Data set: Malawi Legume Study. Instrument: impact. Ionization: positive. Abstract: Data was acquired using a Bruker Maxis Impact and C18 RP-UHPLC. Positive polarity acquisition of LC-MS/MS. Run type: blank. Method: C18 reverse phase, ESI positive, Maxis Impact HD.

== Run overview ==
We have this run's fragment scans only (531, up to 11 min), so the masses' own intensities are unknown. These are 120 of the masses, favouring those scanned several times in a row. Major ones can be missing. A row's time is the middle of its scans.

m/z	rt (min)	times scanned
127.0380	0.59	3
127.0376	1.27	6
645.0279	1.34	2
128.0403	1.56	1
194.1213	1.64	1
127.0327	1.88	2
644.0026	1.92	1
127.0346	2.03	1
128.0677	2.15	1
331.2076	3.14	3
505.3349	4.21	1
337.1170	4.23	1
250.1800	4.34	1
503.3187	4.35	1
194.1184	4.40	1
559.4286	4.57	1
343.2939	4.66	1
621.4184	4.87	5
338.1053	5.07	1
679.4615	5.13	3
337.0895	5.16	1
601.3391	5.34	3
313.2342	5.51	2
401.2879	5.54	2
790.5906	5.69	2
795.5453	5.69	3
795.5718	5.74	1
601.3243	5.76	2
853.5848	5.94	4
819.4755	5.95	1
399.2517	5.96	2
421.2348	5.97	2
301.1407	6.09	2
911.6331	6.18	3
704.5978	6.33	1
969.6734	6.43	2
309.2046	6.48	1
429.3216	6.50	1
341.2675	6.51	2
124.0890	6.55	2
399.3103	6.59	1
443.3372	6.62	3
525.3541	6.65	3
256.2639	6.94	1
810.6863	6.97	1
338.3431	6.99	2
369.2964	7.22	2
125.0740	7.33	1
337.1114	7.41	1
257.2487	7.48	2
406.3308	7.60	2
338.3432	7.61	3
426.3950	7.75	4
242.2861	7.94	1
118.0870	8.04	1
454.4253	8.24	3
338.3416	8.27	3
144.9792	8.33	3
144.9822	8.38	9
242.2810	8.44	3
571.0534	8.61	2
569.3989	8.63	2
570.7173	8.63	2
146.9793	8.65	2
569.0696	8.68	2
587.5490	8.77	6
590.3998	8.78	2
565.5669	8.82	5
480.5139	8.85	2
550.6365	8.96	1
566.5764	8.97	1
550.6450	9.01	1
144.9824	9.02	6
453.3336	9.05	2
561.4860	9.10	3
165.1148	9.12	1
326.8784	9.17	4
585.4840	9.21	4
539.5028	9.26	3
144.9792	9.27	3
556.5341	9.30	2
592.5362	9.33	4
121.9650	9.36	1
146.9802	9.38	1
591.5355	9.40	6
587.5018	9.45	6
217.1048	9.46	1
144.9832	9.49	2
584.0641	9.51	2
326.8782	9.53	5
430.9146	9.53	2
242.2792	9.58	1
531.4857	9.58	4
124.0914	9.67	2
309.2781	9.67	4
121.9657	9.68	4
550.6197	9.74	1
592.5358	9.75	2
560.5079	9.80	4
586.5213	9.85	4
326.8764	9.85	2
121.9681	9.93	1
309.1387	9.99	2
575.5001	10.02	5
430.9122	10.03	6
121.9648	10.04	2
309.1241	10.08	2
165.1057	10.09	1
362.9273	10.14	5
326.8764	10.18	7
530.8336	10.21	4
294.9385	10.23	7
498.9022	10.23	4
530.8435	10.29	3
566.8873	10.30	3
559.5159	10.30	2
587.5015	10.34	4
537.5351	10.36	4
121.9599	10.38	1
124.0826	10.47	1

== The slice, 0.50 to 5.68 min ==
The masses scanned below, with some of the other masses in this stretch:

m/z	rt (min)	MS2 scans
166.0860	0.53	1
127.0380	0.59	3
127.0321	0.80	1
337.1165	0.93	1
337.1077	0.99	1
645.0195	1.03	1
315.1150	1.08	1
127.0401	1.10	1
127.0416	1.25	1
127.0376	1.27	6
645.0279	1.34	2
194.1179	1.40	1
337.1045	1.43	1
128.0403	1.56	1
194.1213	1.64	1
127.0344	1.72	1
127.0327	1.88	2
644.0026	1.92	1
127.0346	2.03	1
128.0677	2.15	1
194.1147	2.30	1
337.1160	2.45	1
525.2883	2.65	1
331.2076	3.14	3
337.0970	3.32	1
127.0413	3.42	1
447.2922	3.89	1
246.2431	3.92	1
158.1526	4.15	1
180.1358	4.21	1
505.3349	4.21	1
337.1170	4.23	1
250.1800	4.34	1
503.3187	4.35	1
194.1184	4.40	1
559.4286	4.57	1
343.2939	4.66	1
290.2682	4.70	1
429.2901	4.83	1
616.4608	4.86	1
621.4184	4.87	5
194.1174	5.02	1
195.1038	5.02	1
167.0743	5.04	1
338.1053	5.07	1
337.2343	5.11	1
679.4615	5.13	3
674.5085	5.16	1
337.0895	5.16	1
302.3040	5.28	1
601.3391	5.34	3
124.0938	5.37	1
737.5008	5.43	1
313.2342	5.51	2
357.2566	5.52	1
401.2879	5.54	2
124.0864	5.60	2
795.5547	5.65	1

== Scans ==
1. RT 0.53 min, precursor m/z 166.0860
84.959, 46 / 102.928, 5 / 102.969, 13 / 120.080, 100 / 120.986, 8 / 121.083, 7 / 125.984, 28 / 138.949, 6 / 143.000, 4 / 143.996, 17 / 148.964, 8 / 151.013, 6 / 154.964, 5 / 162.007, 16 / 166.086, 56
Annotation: Tentative composition C9H12NO2+. This scan alone may not settle the call.

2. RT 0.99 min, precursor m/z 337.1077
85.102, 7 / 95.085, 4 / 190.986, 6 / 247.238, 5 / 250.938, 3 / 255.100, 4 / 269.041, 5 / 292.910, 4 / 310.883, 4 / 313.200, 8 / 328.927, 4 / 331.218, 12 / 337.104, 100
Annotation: Tentative composition C18H18NaO5+. This ion alone may not settle the call.

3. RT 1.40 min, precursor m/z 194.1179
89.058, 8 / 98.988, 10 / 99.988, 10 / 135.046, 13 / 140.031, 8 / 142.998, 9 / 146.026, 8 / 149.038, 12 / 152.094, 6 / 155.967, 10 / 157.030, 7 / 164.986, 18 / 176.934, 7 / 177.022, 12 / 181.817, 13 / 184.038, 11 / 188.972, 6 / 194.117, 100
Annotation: Tentative composition C11H16NO2+. This scan alone may not settle the call.

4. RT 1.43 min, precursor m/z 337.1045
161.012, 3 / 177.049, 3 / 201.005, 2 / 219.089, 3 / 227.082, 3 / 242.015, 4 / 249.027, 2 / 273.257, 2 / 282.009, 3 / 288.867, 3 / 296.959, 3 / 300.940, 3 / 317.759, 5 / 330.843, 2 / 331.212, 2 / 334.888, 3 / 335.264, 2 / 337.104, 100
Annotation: Composition C18H18NaO5+; not identified further. This ion alone may not settle the call.

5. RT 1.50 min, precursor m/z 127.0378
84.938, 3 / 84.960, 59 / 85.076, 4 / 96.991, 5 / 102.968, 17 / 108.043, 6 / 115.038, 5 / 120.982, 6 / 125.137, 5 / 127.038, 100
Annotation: Reads as inorganic or metal-containing ion. Estimated probability 0.80.

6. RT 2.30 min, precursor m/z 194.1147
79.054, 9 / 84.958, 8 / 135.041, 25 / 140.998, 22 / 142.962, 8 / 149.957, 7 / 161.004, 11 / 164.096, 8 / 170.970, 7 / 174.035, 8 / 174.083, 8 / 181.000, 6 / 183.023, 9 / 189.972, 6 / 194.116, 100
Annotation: Neutral losses: C3H9N to 135.041.

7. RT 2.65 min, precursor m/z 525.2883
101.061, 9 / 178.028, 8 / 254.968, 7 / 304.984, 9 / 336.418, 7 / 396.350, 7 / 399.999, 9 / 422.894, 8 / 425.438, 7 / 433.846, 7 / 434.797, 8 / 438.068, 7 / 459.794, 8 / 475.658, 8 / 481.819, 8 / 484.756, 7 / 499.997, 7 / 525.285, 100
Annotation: Tentative composition C22H46NaO12+. This ion alone may not settle the call.

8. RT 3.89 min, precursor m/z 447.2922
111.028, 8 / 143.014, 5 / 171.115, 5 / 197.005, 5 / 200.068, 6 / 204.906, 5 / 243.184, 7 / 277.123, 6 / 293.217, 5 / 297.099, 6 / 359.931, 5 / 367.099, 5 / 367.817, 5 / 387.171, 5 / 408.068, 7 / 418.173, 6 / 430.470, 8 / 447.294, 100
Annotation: Tentative composition C21H44NaO8+. This ion alone may not settle the call.

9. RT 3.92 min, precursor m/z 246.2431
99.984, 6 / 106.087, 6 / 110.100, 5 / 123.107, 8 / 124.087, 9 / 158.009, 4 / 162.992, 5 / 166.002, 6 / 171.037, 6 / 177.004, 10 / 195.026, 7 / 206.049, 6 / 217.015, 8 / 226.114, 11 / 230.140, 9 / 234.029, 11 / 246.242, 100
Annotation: Composition C14H32NO2+; not identified further. This scan alone may not settle the call.

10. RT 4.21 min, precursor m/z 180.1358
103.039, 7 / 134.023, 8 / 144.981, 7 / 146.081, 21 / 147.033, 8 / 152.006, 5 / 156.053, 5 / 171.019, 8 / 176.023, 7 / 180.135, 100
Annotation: Composition C9H19NNaO+; not identified further. This ion alone may not settle the call.

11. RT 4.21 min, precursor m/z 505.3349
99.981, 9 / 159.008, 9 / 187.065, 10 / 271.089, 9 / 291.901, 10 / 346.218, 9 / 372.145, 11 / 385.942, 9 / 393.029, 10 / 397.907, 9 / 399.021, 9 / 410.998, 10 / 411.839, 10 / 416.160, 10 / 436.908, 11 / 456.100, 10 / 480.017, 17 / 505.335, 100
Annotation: Tentative composition C24H50NaO9+. This ion alone may not settle the call.

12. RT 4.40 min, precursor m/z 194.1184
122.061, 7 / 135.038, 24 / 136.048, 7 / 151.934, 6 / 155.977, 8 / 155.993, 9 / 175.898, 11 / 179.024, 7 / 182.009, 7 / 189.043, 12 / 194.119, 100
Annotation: Tentative composition C11H16NO2+. This scan alone may not settle the call.

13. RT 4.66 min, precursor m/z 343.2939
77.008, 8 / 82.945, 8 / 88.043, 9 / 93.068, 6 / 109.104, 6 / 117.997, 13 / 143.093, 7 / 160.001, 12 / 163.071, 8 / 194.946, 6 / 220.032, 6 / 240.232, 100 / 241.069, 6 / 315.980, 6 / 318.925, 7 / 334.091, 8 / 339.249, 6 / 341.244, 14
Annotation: Tentative composition C19H39N2O3+. Estimated probability 0.77.
Assigned peaks: 240.232 C15H30NO+

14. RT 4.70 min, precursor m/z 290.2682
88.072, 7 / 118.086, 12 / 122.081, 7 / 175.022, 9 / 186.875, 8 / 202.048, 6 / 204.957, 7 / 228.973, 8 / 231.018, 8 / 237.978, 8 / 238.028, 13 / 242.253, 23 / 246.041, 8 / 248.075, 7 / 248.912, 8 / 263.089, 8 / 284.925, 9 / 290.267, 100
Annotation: Tentative composition C16H36NO3+. This scan alone may not settle the call.

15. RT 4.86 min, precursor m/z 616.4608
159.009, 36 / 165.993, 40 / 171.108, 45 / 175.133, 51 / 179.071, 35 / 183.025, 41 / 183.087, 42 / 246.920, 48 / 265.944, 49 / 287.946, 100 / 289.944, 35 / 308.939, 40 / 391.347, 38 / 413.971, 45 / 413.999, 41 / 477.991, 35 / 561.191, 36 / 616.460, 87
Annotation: Composition C30H66NO11+; not identified further. This scan alone may not settle the call. Some main peaks are unassigned, so the spectrum may be mixed.

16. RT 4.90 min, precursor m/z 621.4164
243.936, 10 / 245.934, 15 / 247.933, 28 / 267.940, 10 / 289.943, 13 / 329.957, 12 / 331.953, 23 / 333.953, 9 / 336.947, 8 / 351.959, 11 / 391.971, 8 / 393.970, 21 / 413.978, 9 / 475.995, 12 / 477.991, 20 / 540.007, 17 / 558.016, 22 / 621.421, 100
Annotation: Composition C30H62NaO11+; not identified further. This ion alone may not settle the call. Some main peaks are unassigned, so the spectrum may be mixed.

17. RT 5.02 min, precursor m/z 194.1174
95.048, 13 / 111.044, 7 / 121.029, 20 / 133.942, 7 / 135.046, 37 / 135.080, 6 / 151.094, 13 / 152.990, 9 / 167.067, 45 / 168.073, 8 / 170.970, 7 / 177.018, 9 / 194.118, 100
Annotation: Composition C11H16NO2+; not identified further.

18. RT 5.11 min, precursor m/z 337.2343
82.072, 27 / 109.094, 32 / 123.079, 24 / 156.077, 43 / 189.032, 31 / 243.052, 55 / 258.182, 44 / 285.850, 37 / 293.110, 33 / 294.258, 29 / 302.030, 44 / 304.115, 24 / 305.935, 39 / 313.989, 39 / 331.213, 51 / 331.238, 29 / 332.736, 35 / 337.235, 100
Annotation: Tentative composition C18H34NaO4+. This ion alone may not settle the call.

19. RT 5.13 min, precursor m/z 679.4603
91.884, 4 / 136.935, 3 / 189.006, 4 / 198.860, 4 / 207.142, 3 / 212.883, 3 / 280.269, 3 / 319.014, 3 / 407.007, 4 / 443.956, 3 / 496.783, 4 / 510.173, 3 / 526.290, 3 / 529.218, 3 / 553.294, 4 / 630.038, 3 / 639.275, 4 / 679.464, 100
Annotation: Tentative composition C33H68NaO12+. This ion alone may not settle the call.

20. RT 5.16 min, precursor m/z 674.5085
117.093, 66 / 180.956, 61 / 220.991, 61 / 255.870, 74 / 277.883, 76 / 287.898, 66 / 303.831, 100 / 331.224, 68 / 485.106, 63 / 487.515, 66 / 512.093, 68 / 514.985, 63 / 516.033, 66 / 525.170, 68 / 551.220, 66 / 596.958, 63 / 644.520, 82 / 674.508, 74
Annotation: Tentative composition C33H72NO12+. This scan alone may not settle the call. Some main peaks are unassigned, so the spectrum may be mixed.

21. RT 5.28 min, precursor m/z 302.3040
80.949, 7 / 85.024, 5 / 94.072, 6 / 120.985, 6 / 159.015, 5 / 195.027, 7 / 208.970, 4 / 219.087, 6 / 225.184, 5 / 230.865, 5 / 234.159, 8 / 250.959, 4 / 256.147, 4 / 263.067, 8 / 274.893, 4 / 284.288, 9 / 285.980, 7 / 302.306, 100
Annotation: Tentative composition C18H40NO2+. This scan alone may not settle the call.

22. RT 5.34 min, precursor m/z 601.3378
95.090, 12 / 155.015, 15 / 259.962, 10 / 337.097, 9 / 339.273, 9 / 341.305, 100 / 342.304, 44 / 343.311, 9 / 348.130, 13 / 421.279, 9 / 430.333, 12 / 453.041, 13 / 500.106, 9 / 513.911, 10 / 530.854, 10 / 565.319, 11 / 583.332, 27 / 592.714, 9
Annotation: A weak lead: LPI 18:0, C27H53O12P, [M+H]+. This scan alone may not settle the call. Estimated probability 0.62.
Assigned peaks: 421.279 C21H41O8+; 341.305 C21H41O3+

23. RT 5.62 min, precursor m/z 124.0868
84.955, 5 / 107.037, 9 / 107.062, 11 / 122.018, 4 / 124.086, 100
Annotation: Likely formula C6H9N3 ([M+H]+, ion C6H10N3+).

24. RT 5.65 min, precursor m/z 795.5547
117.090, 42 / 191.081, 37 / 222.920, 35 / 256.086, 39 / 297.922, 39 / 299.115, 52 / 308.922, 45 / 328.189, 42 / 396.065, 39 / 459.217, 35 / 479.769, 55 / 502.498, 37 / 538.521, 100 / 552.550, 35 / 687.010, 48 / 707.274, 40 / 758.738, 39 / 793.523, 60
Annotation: Tentative composition C43H81NaO9P+. This ion alone may not settle the call.

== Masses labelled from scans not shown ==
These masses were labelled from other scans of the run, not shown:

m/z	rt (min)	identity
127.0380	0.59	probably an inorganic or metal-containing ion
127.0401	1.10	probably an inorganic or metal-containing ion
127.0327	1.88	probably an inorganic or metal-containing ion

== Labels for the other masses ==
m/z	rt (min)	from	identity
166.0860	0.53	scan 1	tentatively C9H12NO2+
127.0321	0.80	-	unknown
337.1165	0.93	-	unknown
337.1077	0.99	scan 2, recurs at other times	tentatively C18H18NaO5+ (perhaps background, or a peak's tail)
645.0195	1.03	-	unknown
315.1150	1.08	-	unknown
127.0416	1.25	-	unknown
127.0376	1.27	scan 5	probably an inorganic or metal-containing ion
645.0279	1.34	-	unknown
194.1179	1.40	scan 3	tentatively C11H16NO2+
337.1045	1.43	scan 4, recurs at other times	probably C18H18NaO5+ (perhaps background, or a peak's tail)
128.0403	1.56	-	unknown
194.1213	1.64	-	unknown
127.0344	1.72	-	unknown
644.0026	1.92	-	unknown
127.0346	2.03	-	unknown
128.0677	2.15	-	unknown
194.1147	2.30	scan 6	unknown
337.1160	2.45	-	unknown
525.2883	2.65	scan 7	tentatively C22H46NaO12+
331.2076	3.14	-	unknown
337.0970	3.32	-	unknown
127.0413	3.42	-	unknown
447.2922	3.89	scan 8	tentatively C21H44NaO8+
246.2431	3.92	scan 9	probably C14H32NO2+
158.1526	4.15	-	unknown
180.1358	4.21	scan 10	probably C9H19NNaO+
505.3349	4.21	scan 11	tentatively C24H50NaO9+
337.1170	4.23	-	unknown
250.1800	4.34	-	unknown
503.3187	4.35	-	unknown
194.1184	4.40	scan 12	tentatively C11H16NO2+
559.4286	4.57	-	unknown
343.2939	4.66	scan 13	tentatively C19H39N2O3+
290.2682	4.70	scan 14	tentatively C16H36NO3+
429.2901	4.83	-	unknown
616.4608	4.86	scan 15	probably C30H66NO11+ (the spectrum may be mixed)
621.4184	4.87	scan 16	probably C30H62NaO11+ (the spectrum may be mixed)
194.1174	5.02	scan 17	probably C11H16NO2+
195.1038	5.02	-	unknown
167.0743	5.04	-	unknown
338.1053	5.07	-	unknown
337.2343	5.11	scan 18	tentatively C18H34NaO4+
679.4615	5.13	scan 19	tentatively C33H68NaO12+
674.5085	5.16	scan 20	tentatively C33H72NO12+ (the spectrum may be mixed)
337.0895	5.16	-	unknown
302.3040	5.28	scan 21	tentatively C18H40NO2+
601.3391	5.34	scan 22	tentatively LPI 18:0, C27H53O12P [M+H]+
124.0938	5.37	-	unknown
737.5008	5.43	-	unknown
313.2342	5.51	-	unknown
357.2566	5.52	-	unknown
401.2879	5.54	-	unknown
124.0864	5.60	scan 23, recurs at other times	probably C6H9N3 [M+H]+ (perhaps background, or a peak's tail)
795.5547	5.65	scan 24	tentatively C43H81NaO9P+